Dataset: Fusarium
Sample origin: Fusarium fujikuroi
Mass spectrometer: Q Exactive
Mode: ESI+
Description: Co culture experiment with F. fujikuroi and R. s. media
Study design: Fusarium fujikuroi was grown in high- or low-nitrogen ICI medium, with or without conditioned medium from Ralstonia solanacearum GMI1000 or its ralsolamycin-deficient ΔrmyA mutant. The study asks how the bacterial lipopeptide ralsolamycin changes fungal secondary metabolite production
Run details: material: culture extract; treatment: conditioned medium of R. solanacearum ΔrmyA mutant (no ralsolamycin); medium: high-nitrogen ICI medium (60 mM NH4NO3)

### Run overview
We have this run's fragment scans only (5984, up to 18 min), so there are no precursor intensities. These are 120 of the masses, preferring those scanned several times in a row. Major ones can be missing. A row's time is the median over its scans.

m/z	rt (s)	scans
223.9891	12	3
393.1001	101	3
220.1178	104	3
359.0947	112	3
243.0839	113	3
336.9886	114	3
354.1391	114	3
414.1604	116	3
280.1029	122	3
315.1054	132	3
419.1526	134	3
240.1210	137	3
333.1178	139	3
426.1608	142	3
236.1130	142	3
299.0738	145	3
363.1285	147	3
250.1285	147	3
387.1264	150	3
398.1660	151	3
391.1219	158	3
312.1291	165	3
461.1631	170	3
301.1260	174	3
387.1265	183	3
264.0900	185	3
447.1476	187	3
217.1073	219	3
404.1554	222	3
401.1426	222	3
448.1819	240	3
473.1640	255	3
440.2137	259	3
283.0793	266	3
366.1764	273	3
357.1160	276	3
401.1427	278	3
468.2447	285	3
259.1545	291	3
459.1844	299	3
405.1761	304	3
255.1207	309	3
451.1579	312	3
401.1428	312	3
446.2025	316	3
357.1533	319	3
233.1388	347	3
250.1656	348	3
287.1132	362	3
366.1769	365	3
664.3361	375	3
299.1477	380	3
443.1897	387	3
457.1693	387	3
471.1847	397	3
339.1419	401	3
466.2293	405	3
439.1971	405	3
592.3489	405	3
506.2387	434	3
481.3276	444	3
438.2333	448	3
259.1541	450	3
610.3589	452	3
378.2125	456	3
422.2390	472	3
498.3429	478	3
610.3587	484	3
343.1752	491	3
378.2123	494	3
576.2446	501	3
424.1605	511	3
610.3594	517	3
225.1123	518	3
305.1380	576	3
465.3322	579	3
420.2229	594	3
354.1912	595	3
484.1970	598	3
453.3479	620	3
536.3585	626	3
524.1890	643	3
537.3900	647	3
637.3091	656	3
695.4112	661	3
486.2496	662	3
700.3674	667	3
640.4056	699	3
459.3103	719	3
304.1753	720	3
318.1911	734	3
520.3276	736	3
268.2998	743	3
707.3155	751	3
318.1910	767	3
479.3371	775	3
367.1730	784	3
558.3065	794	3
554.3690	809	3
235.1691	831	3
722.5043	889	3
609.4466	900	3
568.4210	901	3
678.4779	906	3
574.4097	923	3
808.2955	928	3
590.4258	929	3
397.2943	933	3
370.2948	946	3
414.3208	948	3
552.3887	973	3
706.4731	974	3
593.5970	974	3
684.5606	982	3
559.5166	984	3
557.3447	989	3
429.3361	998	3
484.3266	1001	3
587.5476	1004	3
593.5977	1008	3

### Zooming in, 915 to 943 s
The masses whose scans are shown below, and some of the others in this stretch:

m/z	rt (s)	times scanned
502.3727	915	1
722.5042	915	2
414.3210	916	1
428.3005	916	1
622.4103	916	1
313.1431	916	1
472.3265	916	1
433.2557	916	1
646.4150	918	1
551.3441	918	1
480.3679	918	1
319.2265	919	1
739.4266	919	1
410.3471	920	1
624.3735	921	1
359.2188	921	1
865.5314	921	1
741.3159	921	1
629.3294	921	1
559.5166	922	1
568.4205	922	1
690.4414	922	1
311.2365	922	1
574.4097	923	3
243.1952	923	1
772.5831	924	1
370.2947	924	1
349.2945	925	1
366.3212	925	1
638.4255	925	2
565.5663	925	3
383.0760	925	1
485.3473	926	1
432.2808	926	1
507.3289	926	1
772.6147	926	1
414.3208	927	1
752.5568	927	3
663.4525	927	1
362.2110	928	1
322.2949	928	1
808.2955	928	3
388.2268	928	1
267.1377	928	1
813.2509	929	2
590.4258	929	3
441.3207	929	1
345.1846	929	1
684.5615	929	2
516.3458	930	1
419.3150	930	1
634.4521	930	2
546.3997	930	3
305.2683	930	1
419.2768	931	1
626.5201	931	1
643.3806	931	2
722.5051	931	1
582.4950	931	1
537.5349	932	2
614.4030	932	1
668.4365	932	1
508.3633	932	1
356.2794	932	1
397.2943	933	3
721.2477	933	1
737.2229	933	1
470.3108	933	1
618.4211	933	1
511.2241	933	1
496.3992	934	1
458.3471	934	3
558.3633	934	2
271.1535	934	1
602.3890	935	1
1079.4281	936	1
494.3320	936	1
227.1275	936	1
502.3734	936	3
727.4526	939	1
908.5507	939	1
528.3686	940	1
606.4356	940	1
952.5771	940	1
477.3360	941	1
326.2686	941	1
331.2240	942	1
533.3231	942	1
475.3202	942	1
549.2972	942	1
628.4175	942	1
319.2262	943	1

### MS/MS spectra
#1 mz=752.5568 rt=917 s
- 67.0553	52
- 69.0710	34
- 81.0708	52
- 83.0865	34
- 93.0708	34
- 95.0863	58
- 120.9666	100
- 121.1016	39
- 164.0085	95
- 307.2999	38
Best ion formula, uncertain: C43H79NO7P+. Estimated probability 0.90. Likely class: Glycerophospholipids. This scan alone may not settle the call.
Peaks: 67.0553: C5H7+; 69.0710: C5H9+; 81.0708: C6H9+; 83.0865: C6H11+; 93.0708: C7H9+; 95.0863: C7H11+; 121.1016: C9H13+; 307.2999: C21H39O+

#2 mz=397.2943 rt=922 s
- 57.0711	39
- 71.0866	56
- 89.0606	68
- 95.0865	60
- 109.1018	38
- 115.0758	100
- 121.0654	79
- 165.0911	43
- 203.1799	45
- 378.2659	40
Likely formula C23H40O5 ([M+H]+, ion C23H41O5+). Estimated probability 0.96.
Chance of each structure for C23H40O5 [M+H]+: 47% nonoxynol 4, CCCCCCCCCc1ccc(OCCOCCOCCOCCO)cc1; 5% CCCCCCC(C)(C)c1ccc(OCCOCCOCCOCCO)cc1; 48% none of these
Peaks: 57.0711: C4H9+; 71.0866: C5H11+; 95.0865: C7H11+; 109.1018: C8H13+; 115.0758: C6H11O2+; 121.0654: C8H9O+; 165.0911: C10H13O2+; 203.1799: C15H23+

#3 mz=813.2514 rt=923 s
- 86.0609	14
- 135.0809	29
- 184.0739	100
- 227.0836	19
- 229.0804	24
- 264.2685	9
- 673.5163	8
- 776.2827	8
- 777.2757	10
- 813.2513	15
Fragments with one fitting formula: 86.0609 C4H8NO+. No formula scored well. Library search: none.

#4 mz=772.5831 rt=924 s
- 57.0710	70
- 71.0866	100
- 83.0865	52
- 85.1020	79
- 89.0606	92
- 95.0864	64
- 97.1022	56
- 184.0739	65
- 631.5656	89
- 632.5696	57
Composition C43H83NO8P+; not identified further. Estimated probability 0.92. Likely class: Glycerophospholipids.
Peaks: 57.0710: C4H9+; 71.0866: C5H11+; 83.0865: C6H11+; 85.1020: C6H13+; 95.0864: C7H11+; 97.1022: C7H13+; 184.0739: C5H15NO4P+; 631.5656: C41H75O4+

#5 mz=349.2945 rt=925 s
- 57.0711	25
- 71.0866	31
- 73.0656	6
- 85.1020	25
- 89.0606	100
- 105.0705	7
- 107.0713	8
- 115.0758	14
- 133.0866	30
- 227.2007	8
Tentatively 2-[2-[2-(2-undecoxyethoxy)ethoxy]ethoxy]ethanol, CCCCCCCCCCCOCCOCCOCCOCCO or a related isomer (C19H40O5, [M+H]+). Estimated probability 0.70. Likely class: Organooxygen compounds.
Peaks: 57.0711: C4H9+; 71.0866: C5H11+; 73.0656: C4H9O+; 85.1020: C6H13+; 105.0705: C8H9+; 107.0713: C4H11O3+; 115.0758: C6H11O2+

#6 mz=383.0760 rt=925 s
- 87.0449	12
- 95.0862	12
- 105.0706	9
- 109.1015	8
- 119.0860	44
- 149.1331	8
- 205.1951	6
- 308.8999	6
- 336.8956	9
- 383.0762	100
Best ion formula, uncertain: C20H15O8+. This scan alone may not settle the call.

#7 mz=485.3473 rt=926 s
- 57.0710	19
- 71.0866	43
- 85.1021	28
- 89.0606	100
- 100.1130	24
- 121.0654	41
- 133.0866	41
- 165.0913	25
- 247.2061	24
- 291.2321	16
Tentatively CCCCCCCCCc1ccc(OCCOCCOCCOCCOCCOCCO)cc1 or a related isomer (C27H48O7, [M+H]+). Estimated probability 0.52.
Chance of each structure for C27H48O7 [M+H]+: 37% CCCCCCCCCc1ccc(OCCOCCOCCOCCOCCOCCO)cc1; 5% CCCCCCCCCc1ccccc1OCCOCCOCCOCCOCCOCCO; 4% CCCCCCC(C)(C)c1ccc(OCCOCCOCCOCCOCCOCCO)cc1; 54% none of these
Peaks: 57.0710: C4H9+; 71.0866: C5H11+; 85.1021: C6H13+; 121.0654: C8H9O+; 165.0913: C10H13O2+; 247.2061: C17H27O+; 291.2321: C19H31O2+

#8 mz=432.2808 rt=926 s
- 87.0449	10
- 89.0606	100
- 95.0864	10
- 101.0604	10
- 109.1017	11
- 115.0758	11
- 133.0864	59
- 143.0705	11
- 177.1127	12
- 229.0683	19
Tentatively Nonaethylene glycol, OCCOCCOCCOCCOCCOCCOCCOCCOCCO or a related isomer (C18H38O10, [M+NH4]+). This scan alone may not settle the call. Estimated probability 0.67.
Chance of each structure for C18H38O10 [M+NH4]+: 30% Nonaethylene glycol, OCCOCCOCCOCCOCCOCCOCCOCCOCCO; 70% none of these
Peaks: 87.0449: C4H7O2+; 89.0606: C4H9O2+; 95.0864: C7H11+; 101.0604: C5H9O2+; 109.1017: C8H13+; 115.0758: C6H11O2+; 133.0864: C6H13O3+; 177.1127: C8H17O4+

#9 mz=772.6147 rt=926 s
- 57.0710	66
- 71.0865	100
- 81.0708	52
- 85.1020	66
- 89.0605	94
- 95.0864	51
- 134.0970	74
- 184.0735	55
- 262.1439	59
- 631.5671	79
Fragments with one fitting formula: 134.0970 C9H12N+, 95.0864 C7H11+, 89.0605 C4H9O2+, 85.1020 C6H13+, 81.0708 C6H9+, 71.0865 C5H11+, 57.0710 C4H9+. No formula scored well. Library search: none.

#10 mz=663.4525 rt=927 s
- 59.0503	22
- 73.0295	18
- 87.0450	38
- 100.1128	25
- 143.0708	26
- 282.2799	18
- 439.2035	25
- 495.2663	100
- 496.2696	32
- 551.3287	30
Tentatively Tris(2,4-di-tert-butylphenyl)phosphate, CC(C)(C)c1ccc(OP(=O)(Oc2ccc(C(C)(C)C)cc2C(C)(C)C)Oc2ccc(C(C)(C)C)cc2C(C)(C)C)c(C(C)(C)C)c1 or a related isomer (C42H63O4P, [M+H]+).

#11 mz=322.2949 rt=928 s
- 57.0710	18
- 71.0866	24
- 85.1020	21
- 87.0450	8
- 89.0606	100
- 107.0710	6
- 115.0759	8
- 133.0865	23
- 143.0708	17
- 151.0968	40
[M+NH4]+ of C17H36O4; probably 2-[2-(2-undecoxyethoxy)ethoxy]ethanol, CCCCCCCCCCCOCCOCCOCCO or a near isomer. Estimated probability 0.70. Likely class: Organooxygen compounds.
Peaks: 57.0710: C4H9+; 71.0866: C5H11+; 85.1020: C6H13+; 87.0450: C4H7O2+; 107.0710: C4H11O3+; 115.0759: C6H11O2+; 151.0968: C6H15O4+

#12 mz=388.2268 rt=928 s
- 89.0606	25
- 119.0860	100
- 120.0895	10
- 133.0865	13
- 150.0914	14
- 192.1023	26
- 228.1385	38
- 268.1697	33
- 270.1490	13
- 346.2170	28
Likely formula C26H29NO2 ([M+H]+, ion C26H30NO2+). Estimated probability 0.99. Likely class: Benzene and substituted derivatives.
Peaks: 119.0860: C9H11+; 150.0914: C9H12NO+; 192.1023: C11H14NO2+; 228.1385: C15H18NO+; 268.1697: C18H22NO+; 270.1490: C17H20NO2+; 346.2170: C24H28NO+ loss of C2H2O

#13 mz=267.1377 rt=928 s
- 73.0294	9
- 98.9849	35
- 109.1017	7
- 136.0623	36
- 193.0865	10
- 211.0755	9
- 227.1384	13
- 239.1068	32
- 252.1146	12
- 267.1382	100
Mass differences fit C2H4 to 239.1068, C4H8 to 211.0755. Fragments with one fitting formula: 109.1017 C8H13+, 73.0294 C3H5O2+. No formula scored well. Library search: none.

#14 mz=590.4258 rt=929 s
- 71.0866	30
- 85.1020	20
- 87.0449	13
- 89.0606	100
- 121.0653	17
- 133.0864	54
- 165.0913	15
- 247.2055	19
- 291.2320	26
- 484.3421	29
Tentatively CCCCCCCCCc1ccc(OCCOCCOCCOCCOCCOCCOCCOCCO)cc1 or a related isomer (C31H56O9, [M+NH4]+). Estimated probability 0.52. Likely class: Phenol ethers.
Chance of each structure for C31H56O9 [M+NH4]+: 16% CCCCCCCCCc1ccc(OCCOCCOCCOCCOCCOCCOCCOCCO)cc1; 84% none of these
Peaks: 71.0866: C5H11+; 85.1020: C6H13+; 87.0449: C4H7O2+; 121.0653: C8H9O+; 165.0913: C10H13O2+; 247.2055: C17H27O+; 291.2320: C19H31O2+; 484.3421: C27H48O7+•

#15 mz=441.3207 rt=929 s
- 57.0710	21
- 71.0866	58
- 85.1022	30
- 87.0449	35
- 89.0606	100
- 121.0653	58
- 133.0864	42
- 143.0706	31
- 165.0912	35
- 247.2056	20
Tentatively CCCCCCCCCc1ccc(OCCOCCOCCOCCOCCO)cc1 or a related isomer (C25H44O6, [M+H]+). Estimated probability 0.52. Likely class: Phenol ethers.
Chance of each structure for C25H44O6 [M+H]+: 41% CCCCCCCCCc1ccc(OCCOCCOCCOCCOCCO)cc1; 59% none of these
Peaks: 57.0710: C4H9+; 71.0866: C5H11+; 85.1022: C6H13+; 87.0449: C4H7O2+; 121.0653: C8H9O+; 165.0912: C10H13O2+; 247.2056: C17H27O+

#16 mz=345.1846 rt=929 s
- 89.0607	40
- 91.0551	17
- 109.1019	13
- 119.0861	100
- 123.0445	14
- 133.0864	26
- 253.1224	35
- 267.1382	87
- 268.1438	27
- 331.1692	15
Composition C24H25O2+; not identified further. Another ion of the same compound would help confirm this. Estimated probability 0.92.
Peaks: 91.0551: C7H7+; 109.1019: C8H13+; 119.0861: C9H11+; 123.0445: C7H7O2+; 253.1224: C17H17O2+ loss of C7H8; 267.1382: C18H19O2+ loss of C6H6; 331.1692: C23H23O2+ loss of CH2

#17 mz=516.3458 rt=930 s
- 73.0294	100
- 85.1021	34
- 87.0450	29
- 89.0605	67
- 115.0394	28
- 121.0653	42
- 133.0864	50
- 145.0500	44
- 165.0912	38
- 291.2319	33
Fragments with one fitting formula: 115.0394 C5H7O3+, 89.0605 C4H9O2+, 87.0450 C4H7O2+, 85.1021 C6H13+, 73.0294 C3H5O2+. No formula scored well. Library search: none.

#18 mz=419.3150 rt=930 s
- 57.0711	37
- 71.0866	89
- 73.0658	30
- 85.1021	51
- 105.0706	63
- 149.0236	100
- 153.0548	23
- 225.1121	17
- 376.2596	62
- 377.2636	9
Best ion formula, uncertain: C26H43O4+. Estimated probability 0.66. Likely class: Benzene and substituted derivatives.
Chance of each structure for C26H42O4 [M+H]+: 32% Maxacalcitol, C=C1C(=CC=C2CCCC3(C)C2CCC3C(C)OCCC(C)(C)O)CC(O)CC1O; 6% bis(4,5-dimethylheptyl) benzene-1,2-dicarboxylate, CCC(C)C(C)CCCOC(=O)c1ccccc1C(=O)OCCCC(C)C(C)CC; 3% bis(4,6-dimethylheptyl) benzene-1,2-dicarboxylate, CC(C)CC(C)CCCOC(=O)c1ccccc1C(=O)OCCCC(C)CC(C)C; 3% Diisononyl phthalate, CC(C)CCCCCCOC(=O)c1ccccc1C(=O)OCCCCCCC(C)C; 56% none of these
Peaks: 57.0711: C4H9+; 71.0866: C5H11+; 73.0658: C4H9O+; 85.1021: C6H13+; 105.0706: C8H9+; 149.0236: C8H5O3+; 153.0548: C8H9O3+; 225.1121: C12H17O4+

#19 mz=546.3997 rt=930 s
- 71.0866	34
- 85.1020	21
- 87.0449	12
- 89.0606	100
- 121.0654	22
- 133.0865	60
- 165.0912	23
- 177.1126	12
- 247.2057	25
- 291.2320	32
Tentatively CCCCCCCCCc1ccc(OCCOCCOCCOCCOCCOCCOCCO)cc1 or a related isomer (C29H52O8, [M+NH4]+). Estimated probability 0.52. Likely class: Benzene and substituted derivatives.
Chance of each structure for C29H52O8 [M+NH4]+: 22% CCCCCCCCCc1ccc(OCCOCCOCCOCCOCCOCCOCCO)cc1; 18% CCCCCCC(C)(C)c1ccc(OCCOCCOCCOCCOCCOCCOCCO)cc1; 60% none of these
Peaks: 71.0866: C5H11+; 85.1020: C6H13+; 87.0449: C4H7O2+; 121.0654: C8H9O+; 165.0912: C10H13O2+; 247.2057: C17H27O+; 291.2320: C19H31O2+

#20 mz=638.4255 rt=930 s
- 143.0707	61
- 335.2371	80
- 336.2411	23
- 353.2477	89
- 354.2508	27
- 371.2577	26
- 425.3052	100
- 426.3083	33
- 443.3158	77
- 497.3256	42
No formula scored well. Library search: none.

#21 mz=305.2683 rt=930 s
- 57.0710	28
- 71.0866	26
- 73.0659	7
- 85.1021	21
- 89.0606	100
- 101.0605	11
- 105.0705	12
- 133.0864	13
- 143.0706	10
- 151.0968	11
Elutes with scan 11, and together they fit one molecule, C17H36O4, as [M+NH4]+ there and [M+H]+ here. Tentatively 2-[2-(2-undecoxyethoxy)ethoxy]ethanol, CCCCCCCCCCCOCCOCCOCCO or a related isomer (C17H36O4, [M+H]+). Estimated probability 0.68. Likely class: Organooxygen compounds.
Peaks: 57.0710: C4H9+; 71.0866: C5H11+; 73.0659: C4H9O+; 85.1021: C6H13+; 101.0605: C5H9O2+; 105.0705: C8H9+; 151.0968: C6H15O4+

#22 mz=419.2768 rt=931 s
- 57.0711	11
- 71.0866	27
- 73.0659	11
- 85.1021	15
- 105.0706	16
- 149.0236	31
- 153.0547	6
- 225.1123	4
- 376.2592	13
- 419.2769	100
Appears at about the same time as scan 2, and the two masses fit one molecule, C23H40O5, as [M+H]+ there and [M+Na]+ here. The ion is then C23H40NaO5+.
Peaks: 57.0711: C4H9+; 71.0866: C5H11+; 73.0659: C4H9O+; 85.1021: C6H13+; 105.0706: C8H9+; 149.0236: C8H5O3+; 153.0547: C8H9O3+; 225.1123: C12H17O4+; 419.2769: C23H40NaO5+ precursor

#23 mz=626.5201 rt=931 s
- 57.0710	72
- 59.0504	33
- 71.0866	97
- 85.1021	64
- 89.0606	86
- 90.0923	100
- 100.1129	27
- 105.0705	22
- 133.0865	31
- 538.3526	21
Composition C33H72NO9+; not identified further. Estimated probability 0.96. Likely class: Organooxygen compounds.
Peaks: 57.0710: C4H9+; 59.0504: C3H7O+; 71.0866: C5H11+; 85.1021: C6H13+; 105.0705: C8H9+

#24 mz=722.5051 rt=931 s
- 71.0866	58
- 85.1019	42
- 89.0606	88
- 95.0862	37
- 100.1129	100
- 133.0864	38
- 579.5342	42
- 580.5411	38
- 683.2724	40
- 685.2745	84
Best ion formula, uncertain: C37H72NO12+. This scan alone may not settle the call. Estimated probability 0.83.
Peaks: 71.0866: C5H11+; 85.1019: C6H13+; 89.0606: C4H9O2+; 95.0862: C7H11+; 133.0864: C6H13O3+

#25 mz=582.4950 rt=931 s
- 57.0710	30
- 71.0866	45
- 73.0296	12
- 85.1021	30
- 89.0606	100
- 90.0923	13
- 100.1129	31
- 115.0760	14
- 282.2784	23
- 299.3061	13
Best ion formula, uncertain: C31H68NO8+. Estimated probability 0.90. Likely class: Organooxygen compounds.
Peaks: 57.0710: C4H9+; 71.0866: C5H11+; 73.0296: C3H5O2+; 85.1021: C6H13+; 115.0760: C6H11O2+

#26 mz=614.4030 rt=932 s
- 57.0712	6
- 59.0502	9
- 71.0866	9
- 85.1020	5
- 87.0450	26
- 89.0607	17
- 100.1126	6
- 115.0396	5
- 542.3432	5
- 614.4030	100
Fragments with one fitting formula: 115.0396 C5H7O3+, 100.1126 C6H14N+, 89.0607 C4H9O2+, 87.0450 C4H7O2+, 85.1020 C6H13+, 71.0866 C5H11+, 59.0502 C3H7O+, 57.0712 C4H9+. No formula scored well. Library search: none.

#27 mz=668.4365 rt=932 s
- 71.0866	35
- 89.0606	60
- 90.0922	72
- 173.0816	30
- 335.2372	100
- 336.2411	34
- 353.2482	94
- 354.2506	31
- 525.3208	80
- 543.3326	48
Fragments with one fitting formula: 90.0922 C4H12NO+, 89.0606 C4H9O2+, 71.0866 C5H11+. No formula scored well. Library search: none.

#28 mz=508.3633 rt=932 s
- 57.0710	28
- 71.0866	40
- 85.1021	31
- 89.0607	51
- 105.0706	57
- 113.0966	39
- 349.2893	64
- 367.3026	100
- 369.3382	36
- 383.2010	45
Best ion formula, uncertain: C29H50NO6+. Estimated probability 0.65.
Peaks: 57.0710: C4H9+; 71.0866: C5H11+; 85.1021: C6H13+; 105.0706: C8H9+; 113.0966: C7H13O+; 349.2893: C26H37+; 367.3026: C26H39O+; 369.3382: C23H45O3+

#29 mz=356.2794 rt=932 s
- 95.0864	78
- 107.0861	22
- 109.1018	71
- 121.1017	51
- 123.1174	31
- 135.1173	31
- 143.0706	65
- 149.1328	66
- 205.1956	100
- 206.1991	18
Likely formula C20H34O4 ([M+NH4]+, ion C20H38NO4+). Estimated probability 0.97. Likely class: Prenol lipids.
Peaks: 95.0864: C7H11+; 107.0861: C8H11+; 109.1018: C8H13+; 121.1017: C9H13+; 123.1174: C9H15+; 135.1173: C10H15+; 149.1328: C11H17+; 205.1956: C15H25+

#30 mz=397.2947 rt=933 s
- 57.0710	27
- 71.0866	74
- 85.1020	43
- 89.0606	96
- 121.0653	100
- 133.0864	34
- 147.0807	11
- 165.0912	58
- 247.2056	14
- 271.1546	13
Likely formula C23H40O5 ([M+H]+, ion C23H41O5+). Estimated probability 0.98.
Chance of each structure for C23H40O5 [M+H]+: 17% CCCCCCC(C)(C)c1ccc(OCCOCCOCCOCCO)cc1; 15% nonoxynol 4, CCCCCCCCCc1ccc(OCCOCCOCCOCCO)cc1; 68% none of these
Peaks: 57.0710: C4H9+; 71.0866: C5H11+; 85.1020: C6H13+; 121.0653: C8H9O+; 147.0807: C10H11O+; 165.0912: C10H13O2+; 247.2056: C17H27O+; 271.1546: C14H23O5+

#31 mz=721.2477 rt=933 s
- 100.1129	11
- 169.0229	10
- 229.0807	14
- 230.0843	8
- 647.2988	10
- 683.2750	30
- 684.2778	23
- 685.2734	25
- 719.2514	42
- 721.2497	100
Mass differences fit HCl to 685.2734. Fragments with one fitting formula: 100.1129 C6H14N+. No formula scored well. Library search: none.

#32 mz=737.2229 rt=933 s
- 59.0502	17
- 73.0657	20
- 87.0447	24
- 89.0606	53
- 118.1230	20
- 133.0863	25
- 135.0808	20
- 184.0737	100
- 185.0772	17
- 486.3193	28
Fragments with one fitting formula: 118.1230 C6H16NO+, 89.0606 C4H9O2+, 87.0447 C4H7O2+, 73.0657 C4H9O+, 59.0502 C3H7O+. No formula scored well. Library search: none.

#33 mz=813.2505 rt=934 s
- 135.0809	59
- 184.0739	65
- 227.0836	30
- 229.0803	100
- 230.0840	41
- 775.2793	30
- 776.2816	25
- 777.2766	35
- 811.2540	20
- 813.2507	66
Mass differences fit HCl to 777.2766. No formula scored well. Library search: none.

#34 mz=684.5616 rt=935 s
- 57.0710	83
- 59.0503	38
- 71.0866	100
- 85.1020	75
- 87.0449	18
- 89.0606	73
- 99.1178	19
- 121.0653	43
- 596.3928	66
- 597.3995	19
Likely formula C36H74O10 ([M+NH4]+, ion C36H78NO10+). Estimated probability 0.96. Likely class: Organooxygen compounds.
Chance of each structure for C36H74O10 [M+NH4]+: 23% CCCCCCCCCCCCOCC(C)OCC(C)OCC(C)OCC(C)OCC(C)OCC(C)OCCOCCOCCO; 6% CCCCCCCCCCCCCCCCCCOCCOCCOCCOCCOCCOCCOCCOCCOCCO; 4% CCCCCCCCCCCCCCOCC(C)OCC(C)OCC(C)OCC(C)OCCOCCOCCOCCOCCO; 67% none of these
Peaks: 57.0710: C4H9+; 59.0503: C3H7O+; 71.0866: C5H11+; 85.1020: C6H13+; 87.0449: C4H7O2+; 99.1178: C7H15+; 121.0653: C8H9O+

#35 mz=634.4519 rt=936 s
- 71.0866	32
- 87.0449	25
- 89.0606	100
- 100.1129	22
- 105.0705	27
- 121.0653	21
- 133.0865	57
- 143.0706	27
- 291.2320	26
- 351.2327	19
Composition C33H64NO10+; not identified further. Estimated probability 1.00.
Peaks: 71.0866: C5H11+; 87.0449: C4H7O2+; 89.0606: C4H9O2+; 105.0705: C8H9+; 121.0653: C8H9O+; 133.0865: C6H13O3+; 291.2320: C19H31O2+

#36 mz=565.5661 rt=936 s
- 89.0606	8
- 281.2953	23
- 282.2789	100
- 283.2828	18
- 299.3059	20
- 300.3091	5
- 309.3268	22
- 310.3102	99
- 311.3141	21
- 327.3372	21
[M+H]+ of C36H72N2O2; probably N-[2-(hexadecanoylamino)ethyl]octadecanamide, CCCCCCCCCCCCCCCCCC(=O)NCCNC(=O)CCCCCCCCCCCCCCC or a near isomer. Estimated probability 0.73. Likely class: Fatty Acyls.
Peaks: 281.2953: C18H37N2+; 282.2789: C18H36NO+; 299.3059: C18H39N2O+; 309.3268: C20H41N2+; 310.3102: C20H40NO+; 327.3372: C20H43N2O+

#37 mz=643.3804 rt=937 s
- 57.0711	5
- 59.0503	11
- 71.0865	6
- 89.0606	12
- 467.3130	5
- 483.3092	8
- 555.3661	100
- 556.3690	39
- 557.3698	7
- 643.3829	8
Fragments with one fitting formula: 89.0606 C4H9O2+, 71.0865 C5H11+, 59.0503 C3H7O+, 57.0711 C4H9+. No formula scored well. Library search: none.

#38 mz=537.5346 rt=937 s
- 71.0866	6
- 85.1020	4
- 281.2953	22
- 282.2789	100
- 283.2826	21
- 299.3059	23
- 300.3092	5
Tentatively N-[2-(hexadecanoylamino)ethyl]hexadecanamide, CCCCCCCCCCCCCCCC(=O)NCCNC(=O)CCCCCCCCCCCCCCC or a related isomer (C34H68N2O2, [M+H]+). Estimated probability 0.67. Likely class: Fatty Acyls.
Peaks: 71.0866: C5H11+; 85.1020: C6H13+; 281.2953: C18H37N2+; 282.2789: C18H36NO+; 299.3059: C18H39N2O+

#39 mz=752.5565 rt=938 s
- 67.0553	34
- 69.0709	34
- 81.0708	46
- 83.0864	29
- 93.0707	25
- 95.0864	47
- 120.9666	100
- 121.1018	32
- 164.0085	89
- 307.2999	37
Best ion formula, uncertain: C41H80NNaO7P+. Estimated probability 0.89. Likely class: Glycerophospholipids. Another ion of the same compound would help confirm this.
Peaks: 67.0553: C5H7+; 69.0709: C5H9+; 81.0708: C6H9+; 83.0864: C6H11+; 93.0707: C7H9+; 95.0864: C7H11+; 121.1018: C9H13+; 164.0085: C2H8NNaO4P+

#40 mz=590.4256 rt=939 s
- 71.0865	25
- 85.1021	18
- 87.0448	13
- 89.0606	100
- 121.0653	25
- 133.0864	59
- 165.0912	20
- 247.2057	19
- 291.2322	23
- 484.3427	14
Tentatively CCCCCCCCCc1ccc(OCCOCCOCCOCCOCCOCCOCCOCCO)cc1 or a related isomer (C31H56O9, [M+NH4]+). Estimated probability 0.53. Likely class: Phenol ethers.
Chance of each structure for C31H56O9 [M+NH4]+: 42% CCCCCCCCCc1ccc(OCCOCCOCCOCCOCCOCCOCCOCCO)cc1; 7% CCCCCCC(C)(C)c1ccc(OCCOCCOCCOCCOCCOCCOCCOCCO)cc1; 3% CCC(C)CCC(CC)c1ccc(OCCOCCOCCOCCOCCOCCOCCOCCO)cc1; 48% none of these
Peaks: 71.0865: C5H11+; 85.1021: C6H13+; 87.0448: C4H7O2+; 121.0653: C8H9O+; 165.0912: C10H13O2+; 247.2057: C17H27O+; 291.2322: C19H31O2+; 484.3427: C27H48O7+•

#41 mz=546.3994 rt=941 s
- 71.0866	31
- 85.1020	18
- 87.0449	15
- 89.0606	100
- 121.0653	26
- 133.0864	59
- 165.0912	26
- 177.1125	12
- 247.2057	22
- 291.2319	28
Tentatively CCCCCCCCCc1ccc(OCCOCCOCCOCCOCCOCCOCCO)cc1 or a related isomer (C29H52O8, [M+NH4]+). Estimated probability 0.52. Likely class: Benzene and substituted derivatives.
Chance of each structure for C29H52O8 [M+NH4]+: 22% CCCCCCCCCc1ccc(OCCOCCOCCOCCOCCOCCOCCO)cc1; 18% CCCCCCC(C)(C)c1ccc(OCCOCCOCCOCCOCCOCCOCCO)cc1; 60% none of these
Peaks: 71.0866: C5H11+; 85.1020: C6H13+; 87.0449: C4H7O2+; 121.0653: C8H9O+; 165.0912: C10H13O2+; 247.2057: C17H27O+; 291.2319: C19H31O2+

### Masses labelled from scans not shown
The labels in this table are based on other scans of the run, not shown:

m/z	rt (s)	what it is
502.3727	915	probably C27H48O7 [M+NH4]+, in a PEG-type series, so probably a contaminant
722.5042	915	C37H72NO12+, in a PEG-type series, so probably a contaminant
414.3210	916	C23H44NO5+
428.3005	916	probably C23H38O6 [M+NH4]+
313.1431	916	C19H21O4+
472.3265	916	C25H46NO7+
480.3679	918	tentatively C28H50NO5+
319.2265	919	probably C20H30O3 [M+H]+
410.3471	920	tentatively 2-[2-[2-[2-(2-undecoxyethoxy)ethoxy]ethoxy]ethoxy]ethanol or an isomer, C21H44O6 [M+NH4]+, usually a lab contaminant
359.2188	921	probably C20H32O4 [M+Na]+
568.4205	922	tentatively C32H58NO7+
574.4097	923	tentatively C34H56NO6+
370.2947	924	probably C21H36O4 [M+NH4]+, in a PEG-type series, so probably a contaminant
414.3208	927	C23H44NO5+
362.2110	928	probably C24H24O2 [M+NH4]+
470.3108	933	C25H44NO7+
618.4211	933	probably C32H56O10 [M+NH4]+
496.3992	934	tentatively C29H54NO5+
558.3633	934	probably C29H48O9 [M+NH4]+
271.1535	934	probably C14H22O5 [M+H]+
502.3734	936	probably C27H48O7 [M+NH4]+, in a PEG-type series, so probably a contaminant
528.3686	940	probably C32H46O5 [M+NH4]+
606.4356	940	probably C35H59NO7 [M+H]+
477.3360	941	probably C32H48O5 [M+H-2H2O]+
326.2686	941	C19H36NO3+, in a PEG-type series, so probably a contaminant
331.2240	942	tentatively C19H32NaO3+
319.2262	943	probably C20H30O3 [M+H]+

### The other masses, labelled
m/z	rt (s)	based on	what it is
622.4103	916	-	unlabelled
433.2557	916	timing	probably [M+Na]+ of the molecule that gives 428.3005 (C23H38O6)
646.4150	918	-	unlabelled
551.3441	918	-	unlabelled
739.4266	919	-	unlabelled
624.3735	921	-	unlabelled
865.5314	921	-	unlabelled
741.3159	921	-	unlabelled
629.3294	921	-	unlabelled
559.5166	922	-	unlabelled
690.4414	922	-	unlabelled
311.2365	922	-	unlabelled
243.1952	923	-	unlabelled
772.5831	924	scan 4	C43H83NO8P+
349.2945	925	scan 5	tentatively 2-[2-[2-(2-undecoxyethoxy)ethoxy]ethoxy]ethanol or an isomer, C19H40O5 [M+H]+, usually a lab contaminant
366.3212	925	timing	probably [M+NH4]+ of the molecule that gives 349.2945 (C19H40O5), usually a lab contaminant
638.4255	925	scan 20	unlabelled
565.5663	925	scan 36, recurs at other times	likely N-[2-(hexadecanoylamino)ethyl]octadecanamide or an isomer, C36H72N2O2 [M+H]+, usually a lab contaminant (perhaps background, or a peak's tail)
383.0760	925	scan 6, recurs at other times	tentatively C20H15O8+ (perhaps background, or a peak's tail)
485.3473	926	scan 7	tentatively CCCCCCCCCc1ccc(OCCOCCOCCOCCOCCOCCO)cc1 or an isomer, C27H48O7 [M+H]+, usually a lab contaminant
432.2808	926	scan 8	tentatively Nonaethylene glycol or an isomer, C18H38O10 [M+NH4]+, usually a lab contaminant
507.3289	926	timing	probably [M+Na]+ of the molecule that gives 485.3473 (tentatively CCCCCCCCCc1ccc(OCCOCCOCCOCCOCCOCCO)cc1 or an isomer), usually a lab contaminant
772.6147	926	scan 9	unlabelled
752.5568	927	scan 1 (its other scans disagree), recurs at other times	tentatively C43H79NO7P+ (perhaps background, or a peak's tail)
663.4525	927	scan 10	tentatively Tris(2,4-di-tert-butylphenyl)phosphate or an isomer, C42H63O4P [M+H]+, usually a lab contaminant
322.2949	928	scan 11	likely 2-[2-(2-undecoxyethoxy)ethoxy]ethanol or an isomer, C17H36O4 [M+NH4]+, usually a lab contaminant
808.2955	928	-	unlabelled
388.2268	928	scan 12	probably C26H29NO2 [M+H]+
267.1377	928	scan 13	unlabelled
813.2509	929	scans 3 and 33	unlabelled
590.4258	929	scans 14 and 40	tentatively CCCCCCCCCc1ccc(OCCOCCOCCOCCOCCOCCOCCOCCO)cc1 or an isomer, C31H56O9 [M+NH4]+, usually a lab contaminant
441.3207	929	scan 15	tentatively CCCCCCCCCc1ccc(OCCOCCOCCOCCOCCO)cc1 or an isomer, C25H44O6 [M+H]+, usually a lab contaminant
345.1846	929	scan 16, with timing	probably [M+H]+ of the molecule that gives 362.2110 (C24H24O2)
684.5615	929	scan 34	probably C36H74O10 [M+NH4]+
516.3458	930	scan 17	unlabelled
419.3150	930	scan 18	tentatively C26H43O4+
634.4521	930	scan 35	C33H64NO10+, in a PEG-type series, so probably a contaminant
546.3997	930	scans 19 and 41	tentatively CCCCCCCCCc1ccc(OCCOCCOCCOCCOCCOCCOCCO)cc1 or an isomer, C29H52O8 [M+NH4]+, usually a lab contaminant
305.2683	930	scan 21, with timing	probably [M+H]+ of the molecule that gives 322.2949 (likely 2-[2-(2-undecoxyethoxy)ethoxy]ethanol or an isomer), usually a lab contaminant
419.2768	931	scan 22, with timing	probably [M+Na]+ of the molecule that gives 397.2943 (C23H40O5)
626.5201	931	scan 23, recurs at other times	C33H72NO9+ (perhaps background, or a peak's tail)
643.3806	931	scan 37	unlabelled
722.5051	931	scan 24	tentatively C37H72NO12+
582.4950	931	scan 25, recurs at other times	tentatively C31H68NO8+ (perhaps background, or a peak's tail)
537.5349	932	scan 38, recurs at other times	tentatively N-[2-(hexadecanoylamino)ethyl]hexadecanamide or an isomer, C34H68N2O2 [M+H]+, usually a lab contaminant (perhaps background, or a peak's tail)
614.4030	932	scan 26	unlabelled
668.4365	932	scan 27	unlabelled
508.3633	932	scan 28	tentatively C29H50NO6+
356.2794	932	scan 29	probably C20H34O4 [M+NH4]+
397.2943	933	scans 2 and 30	probably C23H40O5 [M+H]+
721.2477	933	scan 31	unlabelled
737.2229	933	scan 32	unlabelled
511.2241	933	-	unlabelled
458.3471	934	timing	probably [M+NH4]+ of the molecule that gives 441.3207 (tentatively CCCCCCCCCc1ccc(OCCOCCOCCOCCOCCO)cc1 or an isomer), usually a lab contaminant
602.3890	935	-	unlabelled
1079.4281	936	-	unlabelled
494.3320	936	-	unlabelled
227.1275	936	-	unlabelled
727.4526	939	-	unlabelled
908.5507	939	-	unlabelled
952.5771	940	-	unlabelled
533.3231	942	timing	probably [M+Na]+ of the molecule that gives 528.3686 (C32H46O5)
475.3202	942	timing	probably [M+H-2H2O]+ of the molecule that gives 528.3686 (C32H46O5)
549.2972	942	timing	probably [M+K]+ of the molecule that gives 528.3686 (C32H46O5)
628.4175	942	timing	probably [M+Na]+ of the molecule that gives 606.4356 (C35H59NO7)

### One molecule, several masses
- At 916 s, 2 masses probably come from one molecule, C23H38O6: 428.3005 [M+NH4]+ and 433.2557 [M+Na]+.
- At 925 s, 2 masses probably come from one molecule, tentatively 2-[2-[2-(2-undecoxyethoxy)ethoxy]ethoxy]ethanol or an isomer (C19H40O5), usually a lab contaminant: 349.2945 [M+H]+ and 366.3212 [M+NH4]+.
- At 926 s, 2 masses probably come from one molecule, tentatively CCCCCCCCCc1ccc(OCCOCCOCCOCCOCCOCCO)cc1 or an isomer (C27H48O7), usually a lab contaminant: 485.3473 [M+H]+ and 507.3289 [M+Na]+.
- At 928 s, 2 masses probably come from one molecule, C24H24O2: 362.2110 [M+NH4]+ and 345.1846 [M+H]+.
- At 928 s, 2 masses probably come from one molecule, likely 2-[2-(2-undecoxyethoxy)ethoxy]ethanol or an isomer (C17H36O4), usually a lab contaminant: 322.2949 [M+NH4]+ and 305.2683 [M+H]+.
- At 929 s, 2 masses probably come from one molecule, tentatively CCCCCCCCCc1ccc(OCCOCCOCCOCCOCCO)cc1 or an isomer (C25H44O6), usually a lab contaminant: 441.3207 [M+H]+ and 458.3471 [M+NH4]+.
- At 933 s, 2 masses probably come from one molecule, C23H40O5: 397.2943 [M+H]+ and 419.2768 [M+Na]+.
- At 940 s, 4 masses probably come from one molecule, C32H46O5: 528.3686 [M+NH4]+, 533.3231 [M+Na]+, 549.2972 [M+K]+ and 475.3202 [M+H-2H2O]+.
- At 940 s, 2 masses probably come from one molecule, C35H59NO7: 606.4356 [M+H]+ and 628.4175 [M+Na]+.